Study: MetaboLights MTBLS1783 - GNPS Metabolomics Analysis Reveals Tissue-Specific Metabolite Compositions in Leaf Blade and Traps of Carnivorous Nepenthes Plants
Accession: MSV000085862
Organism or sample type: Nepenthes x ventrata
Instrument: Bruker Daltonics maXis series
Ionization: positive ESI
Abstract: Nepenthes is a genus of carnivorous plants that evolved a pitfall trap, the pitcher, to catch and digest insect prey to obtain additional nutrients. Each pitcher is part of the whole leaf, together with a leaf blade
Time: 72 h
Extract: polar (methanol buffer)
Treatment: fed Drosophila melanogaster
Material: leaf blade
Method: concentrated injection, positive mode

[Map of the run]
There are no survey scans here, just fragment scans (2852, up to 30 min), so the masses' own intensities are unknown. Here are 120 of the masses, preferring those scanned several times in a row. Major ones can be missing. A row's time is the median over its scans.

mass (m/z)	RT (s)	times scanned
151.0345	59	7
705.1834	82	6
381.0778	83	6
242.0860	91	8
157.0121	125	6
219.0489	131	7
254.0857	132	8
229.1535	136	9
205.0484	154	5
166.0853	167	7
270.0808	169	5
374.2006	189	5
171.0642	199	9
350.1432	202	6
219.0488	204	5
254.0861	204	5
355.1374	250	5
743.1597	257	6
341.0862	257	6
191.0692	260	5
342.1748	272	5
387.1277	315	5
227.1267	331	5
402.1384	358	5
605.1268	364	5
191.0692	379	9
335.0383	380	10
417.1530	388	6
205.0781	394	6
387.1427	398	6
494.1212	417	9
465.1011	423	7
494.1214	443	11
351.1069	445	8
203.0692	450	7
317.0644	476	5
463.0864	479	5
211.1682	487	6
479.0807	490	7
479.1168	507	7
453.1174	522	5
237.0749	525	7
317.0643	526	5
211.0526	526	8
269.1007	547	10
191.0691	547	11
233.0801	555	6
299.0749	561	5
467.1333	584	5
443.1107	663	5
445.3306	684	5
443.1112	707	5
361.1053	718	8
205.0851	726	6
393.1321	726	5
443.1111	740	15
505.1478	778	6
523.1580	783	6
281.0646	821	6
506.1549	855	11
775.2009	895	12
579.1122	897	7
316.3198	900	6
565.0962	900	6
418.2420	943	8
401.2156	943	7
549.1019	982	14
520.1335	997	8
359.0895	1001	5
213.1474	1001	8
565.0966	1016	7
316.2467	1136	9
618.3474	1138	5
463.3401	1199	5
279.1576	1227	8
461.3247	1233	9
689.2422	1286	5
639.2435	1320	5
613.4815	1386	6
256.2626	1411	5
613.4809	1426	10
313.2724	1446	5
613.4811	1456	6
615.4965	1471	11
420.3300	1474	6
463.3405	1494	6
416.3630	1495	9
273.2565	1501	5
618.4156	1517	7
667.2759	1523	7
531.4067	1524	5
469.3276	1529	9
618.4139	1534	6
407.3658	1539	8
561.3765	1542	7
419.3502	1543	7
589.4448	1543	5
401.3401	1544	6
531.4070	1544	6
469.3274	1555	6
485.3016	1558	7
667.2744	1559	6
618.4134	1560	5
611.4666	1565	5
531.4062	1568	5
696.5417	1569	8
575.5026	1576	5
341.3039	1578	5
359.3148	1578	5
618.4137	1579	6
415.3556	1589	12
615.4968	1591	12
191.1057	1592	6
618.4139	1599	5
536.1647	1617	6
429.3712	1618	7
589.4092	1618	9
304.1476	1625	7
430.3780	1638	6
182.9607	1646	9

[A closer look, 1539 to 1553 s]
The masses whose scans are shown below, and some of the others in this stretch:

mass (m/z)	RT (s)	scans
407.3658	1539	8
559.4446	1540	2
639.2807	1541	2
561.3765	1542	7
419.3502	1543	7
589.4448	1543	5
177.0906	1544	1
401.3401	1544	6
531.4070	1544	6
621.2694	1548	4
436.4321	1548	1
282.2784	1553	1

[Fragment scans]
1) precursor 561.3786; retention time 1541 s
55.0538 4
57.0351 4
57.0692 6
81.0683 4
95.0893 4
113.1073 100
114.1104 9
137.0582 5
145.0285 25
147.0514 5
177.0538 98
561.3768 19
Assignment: Ion formula probably C33H53O7+.
Annotated peaks:
- m/z 55.0538 C4H7+
- m/z 57.0692 C4H9+
- m/z 145.0285 C9H5O2+
- m/z 177.0538 C10H9O3+
- m/z 561.3768 C33H53O7+ precursor

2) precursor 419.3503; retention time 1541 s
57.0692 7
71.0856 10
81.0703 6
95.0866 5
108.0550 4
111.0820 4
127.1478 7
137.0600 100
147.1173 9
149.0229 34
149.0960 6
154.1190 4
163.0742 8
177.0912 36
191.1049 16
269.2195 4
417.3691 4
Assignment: C27H47O3+; most likely C27H46O3 as [M+H]+. No structure assigned. Class: Prenol lipids.
Possible structures for C27H46O3 [M+H]+ (probability):
- Cc1cc(O)cc2c1OC(C)(CCCC(C)CCCC(C)CCCC(C)CO)CC2: 10%
- not listed: 90%
Annotated peaks:
- m/z 57.0692 C4H9+
- m/z 71.0856 C5H11+
- m/z 81.0703 C6H9+
- m/z 127.1478 C9H19+
- m/z 137.0600 C8H9O2+
- m/z 147.1173 C11H15+
- m/z 149.0960 C10H13O+
- m/z 163.0742 C10H11O2+
- m/z 177.0912 C11H13O2+

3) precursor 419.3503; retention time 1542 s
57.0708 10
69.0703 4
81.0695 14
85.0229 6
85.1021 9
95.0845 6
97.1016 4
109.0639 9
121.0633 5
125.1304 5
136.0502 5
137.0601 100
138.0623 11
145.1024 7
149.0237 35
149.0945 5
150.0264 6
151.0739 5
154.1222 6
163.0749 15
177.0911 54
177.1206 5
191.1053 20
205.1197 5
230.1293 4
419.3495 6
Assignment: C27H47O3+; most likely C27H46O3 as [M+H]+. No structure assigned.
Possible structures for C27H46O3 [M+H]+ (probability):
- Cc1cc(O)cc2c1OC(C)(CCCC(C)CCCC(C)CCCC(C)CO)CC2: 49%
- not listed: 51%
Annotated peaks:
- m/z 69.0703 C5H9+
- m/z 81.0695 C6H9+
- m/z 95.0845 C7H11+
- m/z 97.1016 C7H13+
- m/z 109.0639 C7H9O+
- m/z 137.0601 C8H9O2+
- m/z 163.0749 C10H11O2+
- m/z 177.0911 C11H13O2+
- m/z 191.1053 C12H15O2+
- m/z 419.3495 C27H47O3+ precursor

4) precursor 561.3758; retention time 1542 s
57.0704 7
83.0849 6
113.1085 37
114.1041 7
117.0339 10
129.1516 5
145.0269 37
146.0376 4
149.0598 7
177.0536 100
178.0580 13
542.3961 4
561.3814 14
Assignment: [M+H]+ of C33H52O7, probably COc1cc(C=CC(=O)OCC2COC(=O)CCCCCCCCCCCCCCCCCCCO2)ccc1O.
Possible structures for C33H52O7 [M+H]+ (probability):
- COc1cc(C=CC(=O)OCC2COC(=O)CCCCCCCCCCCCCCCCCCCO2)ccc1O: 70%
- not listed: 30%
Annotated peaks:
- m/z 57.0704 C4H9+
- m/z 83.0849 C6H11+
- m/z 117.0339 C8H5O+
- m/z 149.0598 C9H9O2+ (*C=Cc1ccc(O)c(OC)c1)
- m/z 177.0536 C10H9O3+ feruloyl acylium
- m/z 561.3814 C33H53O7+ precursor

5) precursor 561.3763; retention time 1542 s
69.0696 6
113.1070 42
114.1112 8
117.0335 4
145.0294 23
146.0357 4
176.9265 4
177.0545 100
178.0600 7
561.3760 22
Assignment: Small ions: 113.1070 C6H13N2+, 69.0696 C5H9+. No confident formula. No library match.

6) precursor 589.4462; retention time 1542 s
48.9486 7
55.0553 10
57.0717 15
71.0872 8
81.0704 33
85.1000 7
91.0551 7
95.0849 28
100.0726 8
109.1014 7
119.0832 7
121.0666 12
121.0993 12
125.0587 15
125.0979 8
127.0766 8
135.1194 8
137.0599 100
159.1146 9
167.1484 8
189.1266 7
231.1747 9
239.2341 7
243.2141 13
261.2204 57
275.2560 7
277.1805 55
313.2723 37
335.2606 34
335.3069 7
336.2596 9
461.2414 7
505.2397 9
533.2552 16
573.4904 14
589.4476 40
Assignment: Ion formula probably C36H61O6+. This scan alone may not settle the call.
Annotated peaks:
- m/z 81.0704 C6H9+
- m/z 85.1000 C6H13+
- m/z 95.0849 C7H11+
- m/z 109.1014 C8H13+
- m/z 125.0587 C7H9O2+
- m/z 137.0599 C8H9O2+
- m/z 189.1266 C13H17O+
- m/z 231.1747 C16H23O+
- m/z 261.2204 C18H29O+
- m/z 275.2560 C16H35O3+
- m/z 277.1805 C17H25O3+
- m/z 313.2723 C19H37O3+
- m/z 589.4476 C36H61O6+ precursor

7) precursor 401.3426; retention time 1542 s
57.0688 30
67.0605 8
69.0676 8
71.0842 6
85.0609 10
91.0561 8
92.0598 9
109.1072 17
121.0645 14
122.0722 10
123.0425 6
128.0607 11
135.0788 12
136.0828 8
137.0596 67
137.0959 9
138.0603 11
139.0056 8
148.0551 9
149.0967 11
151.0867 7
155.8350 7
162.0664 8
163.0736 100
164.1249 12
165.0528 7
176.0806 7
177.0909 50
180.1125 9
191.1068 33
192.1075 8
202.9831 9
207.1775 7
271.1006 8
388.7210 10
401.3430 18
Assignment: Appears at about the same time as scan 2, and together they fit one molecule, C27H46O3, as [M+H]+ there and [M+H-H2O]+ here. Without that clue: Small ions: 149.0967 C10H13O+, 57.0688 C4H9+. No confident formula. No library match.

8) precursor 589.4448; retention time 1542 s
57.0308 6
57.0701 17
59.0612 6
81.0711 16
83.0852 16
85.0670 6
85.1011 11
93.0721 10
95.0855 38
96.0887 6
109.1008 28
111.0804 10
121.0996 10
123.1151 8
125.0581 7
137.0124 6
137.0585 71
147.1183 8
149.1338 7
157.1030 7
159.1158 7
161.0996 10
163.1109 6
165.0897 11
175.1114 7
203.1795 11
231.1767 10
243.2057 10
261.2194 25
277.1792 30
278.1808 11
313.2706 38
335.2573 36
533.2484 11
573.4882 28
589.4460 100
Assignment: Ion formula probably C36H61O6+.
Annotated peaks:
- m/z 57.0701 C4H9+
- m/z 83.0852 C6H11+
- m/z 85.1011 C6H13+
- m/z 95.0855 C7H11+
- m/z 109.1008 C8H13+
- m/z 111.0804 C7H11O+
- m/z 137.0585 C8H9O2+
- m/z 159.1158 C12H15+
- m/z 163.1109 C11H15O+
- m/z 165.0897 C10H13O2+
- m/z 175.1114 C12H15O+
- m/z 203.1795 C15H23+
- m/z 261.2194 C18H29O+
- m/z 277.1792 C17H25O3+
- m/z 335.2573 C21H35O3+
- m/z 589.4460 C36H61O6+ precursor

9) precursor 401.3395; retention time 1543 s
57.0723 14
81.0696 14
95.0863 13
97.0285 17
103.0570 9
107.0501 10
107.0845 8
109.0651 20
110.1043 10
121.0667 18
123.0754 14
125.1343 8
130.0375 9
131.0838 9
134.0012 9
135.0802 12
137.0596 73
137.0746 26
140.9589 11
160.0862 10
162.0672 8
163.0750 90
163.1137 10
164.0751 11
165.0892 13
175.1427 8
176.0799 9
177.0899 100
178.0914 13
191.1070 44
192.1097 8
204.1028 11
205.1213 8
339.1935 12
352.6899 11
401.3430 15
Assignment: Comes out with scan 2, and together they fit one molecule, C27H46O3, as [M+H]+ there and [M+H-H2O]+ here. So this ion is probably C27H45O2+.
Annotated peaks:
- m/z 81.0696 C6H9+
- m/z 95.0863 C7H11+
- m/z 97.0285 C5H5O2+
- m/z 107.0845 C8H11+
- m/z 109.0651 C7H9O+
- m/z 135.0802 C9H11O+
- m/z 137.0596 C8H9O2+
- m/z 163.0750 C10H11O2+
- m/z 177.0899 C11H13O2+
- m/z 191.1070 C12H15O2+
- m/z 205.1213 C13H17O2+
- m/z 401.3430 C27H45O2+ precursor

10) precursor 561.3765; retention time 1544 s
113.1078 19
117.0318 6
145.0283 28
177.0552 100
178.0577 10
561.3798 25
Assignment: [M+H]+ of C33H52O7, probably COc1cc(C=CC(=O)OCC2COC(=O)CCCCCCCCCCCCCCCCCCCO2)ccc1O.
Possible structures for C33H52O7 [M+H]+ (probability):
- COc1cc(C=CC(=O)OCC2COC(=O)CCCCCCCCCCCCCCCCCCCO2)ccc1O: 72%
- not listed: 28%
Annotated peaks:
- m/z 145.0283 C9H5O2+
- m/z 177.0552 C10H9O3+ feruloyl acylium
- m/z 561.3798 C33H53O7+ precursor

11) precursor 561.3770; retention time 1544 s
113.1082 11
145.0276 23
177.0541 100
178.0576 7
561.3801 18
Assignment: [M+H]+ of C33H52O7, probably COc1cc(C=CC(=O)OCC2COC(=O)CCCCCCCCCCCCCCCCCCCO2)ccc1O.
Possible structures for C33H52O7 [M+H]+ (probability):
- COc1cc(C=CC(=O)OCC2COC(=O)CCCCCCCCCCCCCCCCCCCO2)ccc1O: 72%
- not listed: 28%
Annotated peaks:
- m/z 145.0276 C9H5O2+
- m/z 177.0541 C10H9O3+ feruloyl acylium
- m/z 561.3801 C33H53O7+ precursor

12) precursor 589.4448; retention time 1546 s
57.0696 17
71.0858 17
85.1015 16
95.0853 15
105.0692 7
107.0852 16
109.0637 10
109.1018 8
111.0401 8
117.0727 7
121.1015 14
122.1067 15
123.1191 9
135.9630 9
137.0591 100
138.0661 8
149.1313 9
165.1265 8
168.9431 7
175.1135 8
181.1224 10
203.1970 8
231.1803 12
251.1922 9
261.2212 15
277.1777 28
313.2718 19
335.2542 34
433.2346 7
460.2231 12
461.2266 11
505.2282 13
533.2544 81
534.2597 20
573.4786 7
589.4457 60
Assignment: The ion is C36H61O6+. This scan alone may not settle the call.
Annotated peaks:
- m/z 57.0696 C4H9+
- m/z 71.0858 C5H11+
- m/z 85.1015 C6H13+
- m/z 95.0853 C7H11+
- m/z 105.0692 C8H9+
- m/z 107.0852 C8H11+
- m/z 109.0637 C7H9O+
- m/z 109.1018 C8H13+
- m/z 121.1015 C9H13+
- m/z 137.0591 C8H9O2+
- m/z 149.1313 C11H17+
- m/z 165.1265 C11H17O+
- m/z 181.1224 C11H17O2+
- m/z 261.2212 C18H29O+
- m/z 277.1777 C17H25O3+
- m/z 313.2718 C19H37O3+
- m/z 589.4457 C36H61O6+ precursor

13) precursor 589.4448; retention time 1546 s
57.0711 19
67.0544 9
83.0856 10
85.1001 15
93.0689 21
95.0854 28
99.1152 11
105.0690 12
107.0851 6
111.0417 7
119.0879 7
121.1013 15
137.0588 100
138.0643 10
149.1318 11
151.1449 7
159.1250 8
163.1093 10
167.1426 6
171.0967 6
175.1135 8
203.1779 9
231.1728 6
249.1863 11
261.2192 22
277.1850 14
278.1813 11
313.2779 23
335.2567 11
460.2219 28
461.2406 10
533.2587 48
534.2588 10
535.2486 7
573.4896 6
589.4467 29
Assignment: The ion is C36H61O6+. This scan alone may not settle the call.
Annotated peaks:
- m/z 67.0544 C5H7+
- m/z 83.0856 C6H11+
- m/z 85.1001 C6H13+
- m/z 93.0689 C7H9+
- m/z 95.0854 C7H11+
- m/z 105.0690 C8H9+
- m/z 107.0851 C8H11+
- m/z 121.1013 C9H13+
- m/z 137.0588 C8H9O2+
- m/z 149.1318 C11H17+
- m/z 167.1426 C11H19O+
- m/z 203.1779 C15H23+
- m/z 231.1728 C16H23O+
- m/z 261.2192 C18H29O+
- m/z 335.2567 C21H35O3+
- m/z 589.4467 C36H61O6+ precursor

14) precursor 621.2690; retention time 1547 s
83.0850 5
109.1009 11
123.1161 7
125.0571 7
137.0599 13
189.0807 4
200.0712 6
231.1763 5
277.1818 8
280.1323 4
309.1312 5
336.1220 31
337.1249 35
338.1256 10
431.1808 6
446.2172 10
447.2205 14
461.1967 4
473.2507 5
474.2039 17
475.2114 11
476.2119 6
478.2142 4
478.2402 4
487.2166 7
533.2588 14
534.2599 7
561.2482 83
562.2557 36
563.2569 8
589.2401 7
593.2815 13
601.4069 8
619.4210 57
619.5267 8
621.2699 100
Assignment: Neutral losses: C2H4O2 to 561.2482, C6H10O4 to 475.2114. Small ions: 123.1161 C9H15+, 109.1009 C8H13+, 83.0850 C6H11+. No confident formula. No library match.

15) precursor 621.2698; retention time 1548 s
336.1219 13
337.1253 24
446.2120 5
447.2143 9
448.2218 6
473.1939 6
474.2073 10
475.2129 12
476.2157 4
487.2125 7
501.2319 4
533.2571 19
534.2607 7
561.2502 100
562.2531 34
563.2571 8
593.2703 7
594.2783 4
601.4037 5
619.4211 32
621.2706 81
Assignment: Neutral losses: C2H4O2 to 561.2502, C6H10O4 to 475.2129. No confident formula. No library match.

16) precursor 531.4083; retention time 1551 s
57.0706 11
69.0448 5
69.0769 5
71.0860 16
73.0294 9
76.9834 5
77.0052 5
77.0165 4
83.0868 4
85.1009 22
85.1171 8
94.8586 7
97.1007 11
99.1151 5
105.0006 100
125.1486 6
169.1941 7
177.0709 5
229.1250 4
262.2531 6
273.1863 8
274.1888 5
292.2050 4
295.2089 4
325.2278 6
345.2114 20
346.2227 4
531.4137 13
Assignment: C30H59O5S+; most likely C30H58O5S as [M+H]+. No structure assigned. This scan alone may not settle the call.
Possible structures for C30H58O5S [M+H]+ (probability):
- Didodecyl 3,3'-sulphinylbispropionate, CCCCCCCCCCCCOC(=O)CC[S+]([O-])CCC(=O)OCCCCCCCCCCCC: 18%
- CCCCCCCCCCCCOC(=O)CCSCCC(=O)OCCCCCCC(O)CCCCC: 7%
- not listed: 75%
Annotated peaks:
- m/z 57.0706 C4H9+
- m/z 71.0860 C5H11+
- m/z 77.0052 C2H5OS+
- m/z 85.1009 C6H13+
- m/z 97.1007 C7H13+
- m/z 105.0006 C3H5O2S+
- m/z 169.1941 C12H25+
- m/z 229.1250 C12H21O2S+
- m/z 273.1863 C15H29O2S+

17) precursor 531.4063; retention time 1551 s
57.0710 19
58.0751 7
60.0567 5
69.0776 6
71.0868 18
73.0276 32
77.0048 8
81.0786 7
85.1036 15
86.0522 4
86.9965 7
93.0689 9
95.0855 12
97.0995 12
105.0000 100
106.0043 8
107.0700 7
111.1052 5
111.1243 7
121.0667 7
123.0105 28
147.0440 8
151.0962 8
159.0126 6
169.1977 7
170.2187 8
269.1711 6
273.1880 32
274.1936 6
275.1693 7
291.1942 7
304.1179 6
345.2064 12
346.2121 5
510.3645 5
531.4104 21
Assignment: Likely CCCCCCCCCCCCOC(=O)CCSCCC(=O)OCCCCCCC(O)CCCCC or a close isomer (C30H58O5S, [M+H]+).
Annotated peaks:
- m/z 73.0276 C3H5O2+
- m/z 77.0048 C2H5OS+
- m/z 93.0689 C7H9+
- m/z 95.0855 C7H11+
- m/z 105.0000 C3H5O2S+
- m/z 107.0700 C4H11O3+
- m/z 123.0105 C3H7O3S+
- m/z 147.0440 C9H7O2+
- m/z 151.0962 C6H15O4+
- m/z 273.1880 C15H29O2S+
- m/z 291.1942 C18H27O3+
- m/z 531.4104 C30H59O5S+ precursor

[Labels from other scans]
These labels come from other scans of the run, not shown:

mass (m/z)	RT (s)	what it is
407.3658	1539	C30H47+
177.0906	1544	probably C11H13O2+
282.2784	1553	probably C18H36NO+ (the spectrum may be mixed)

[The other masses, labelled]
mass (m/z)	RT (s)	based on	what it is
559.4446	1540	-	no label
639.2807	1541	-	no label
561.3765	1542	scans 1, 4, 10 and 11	likely COc1cc(C=CC(=O)OCC2COC(=O)CCCCCCCCCCCCCCCCCCCO2)ccc1O, C33H52O7 [M+H]+
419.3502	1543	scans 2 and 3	probably C27H46O3 [M+H]+
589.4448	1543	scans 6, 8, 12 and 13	tentatively C36H61O6+
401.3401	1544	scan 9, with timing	probably [M+H-H2O]+ of the molecule that gives 419.3502 (C27H46O3)
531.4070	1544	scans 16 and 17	likely CCCCCCCCCCCCOC(=O)CCSCCC(=O)OCCCCCCC(O)CCCCC or an isomer, C30H58O5S [M+H]+, usually a lab contaminant
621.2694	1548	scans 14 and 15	no label
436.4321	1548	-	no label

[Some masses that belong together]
- At 1543 s, 2 masses probably come from one molecule, C27H46O3: 419.3502 [M+H]+ and 401.3401 [M+H-H2O]+.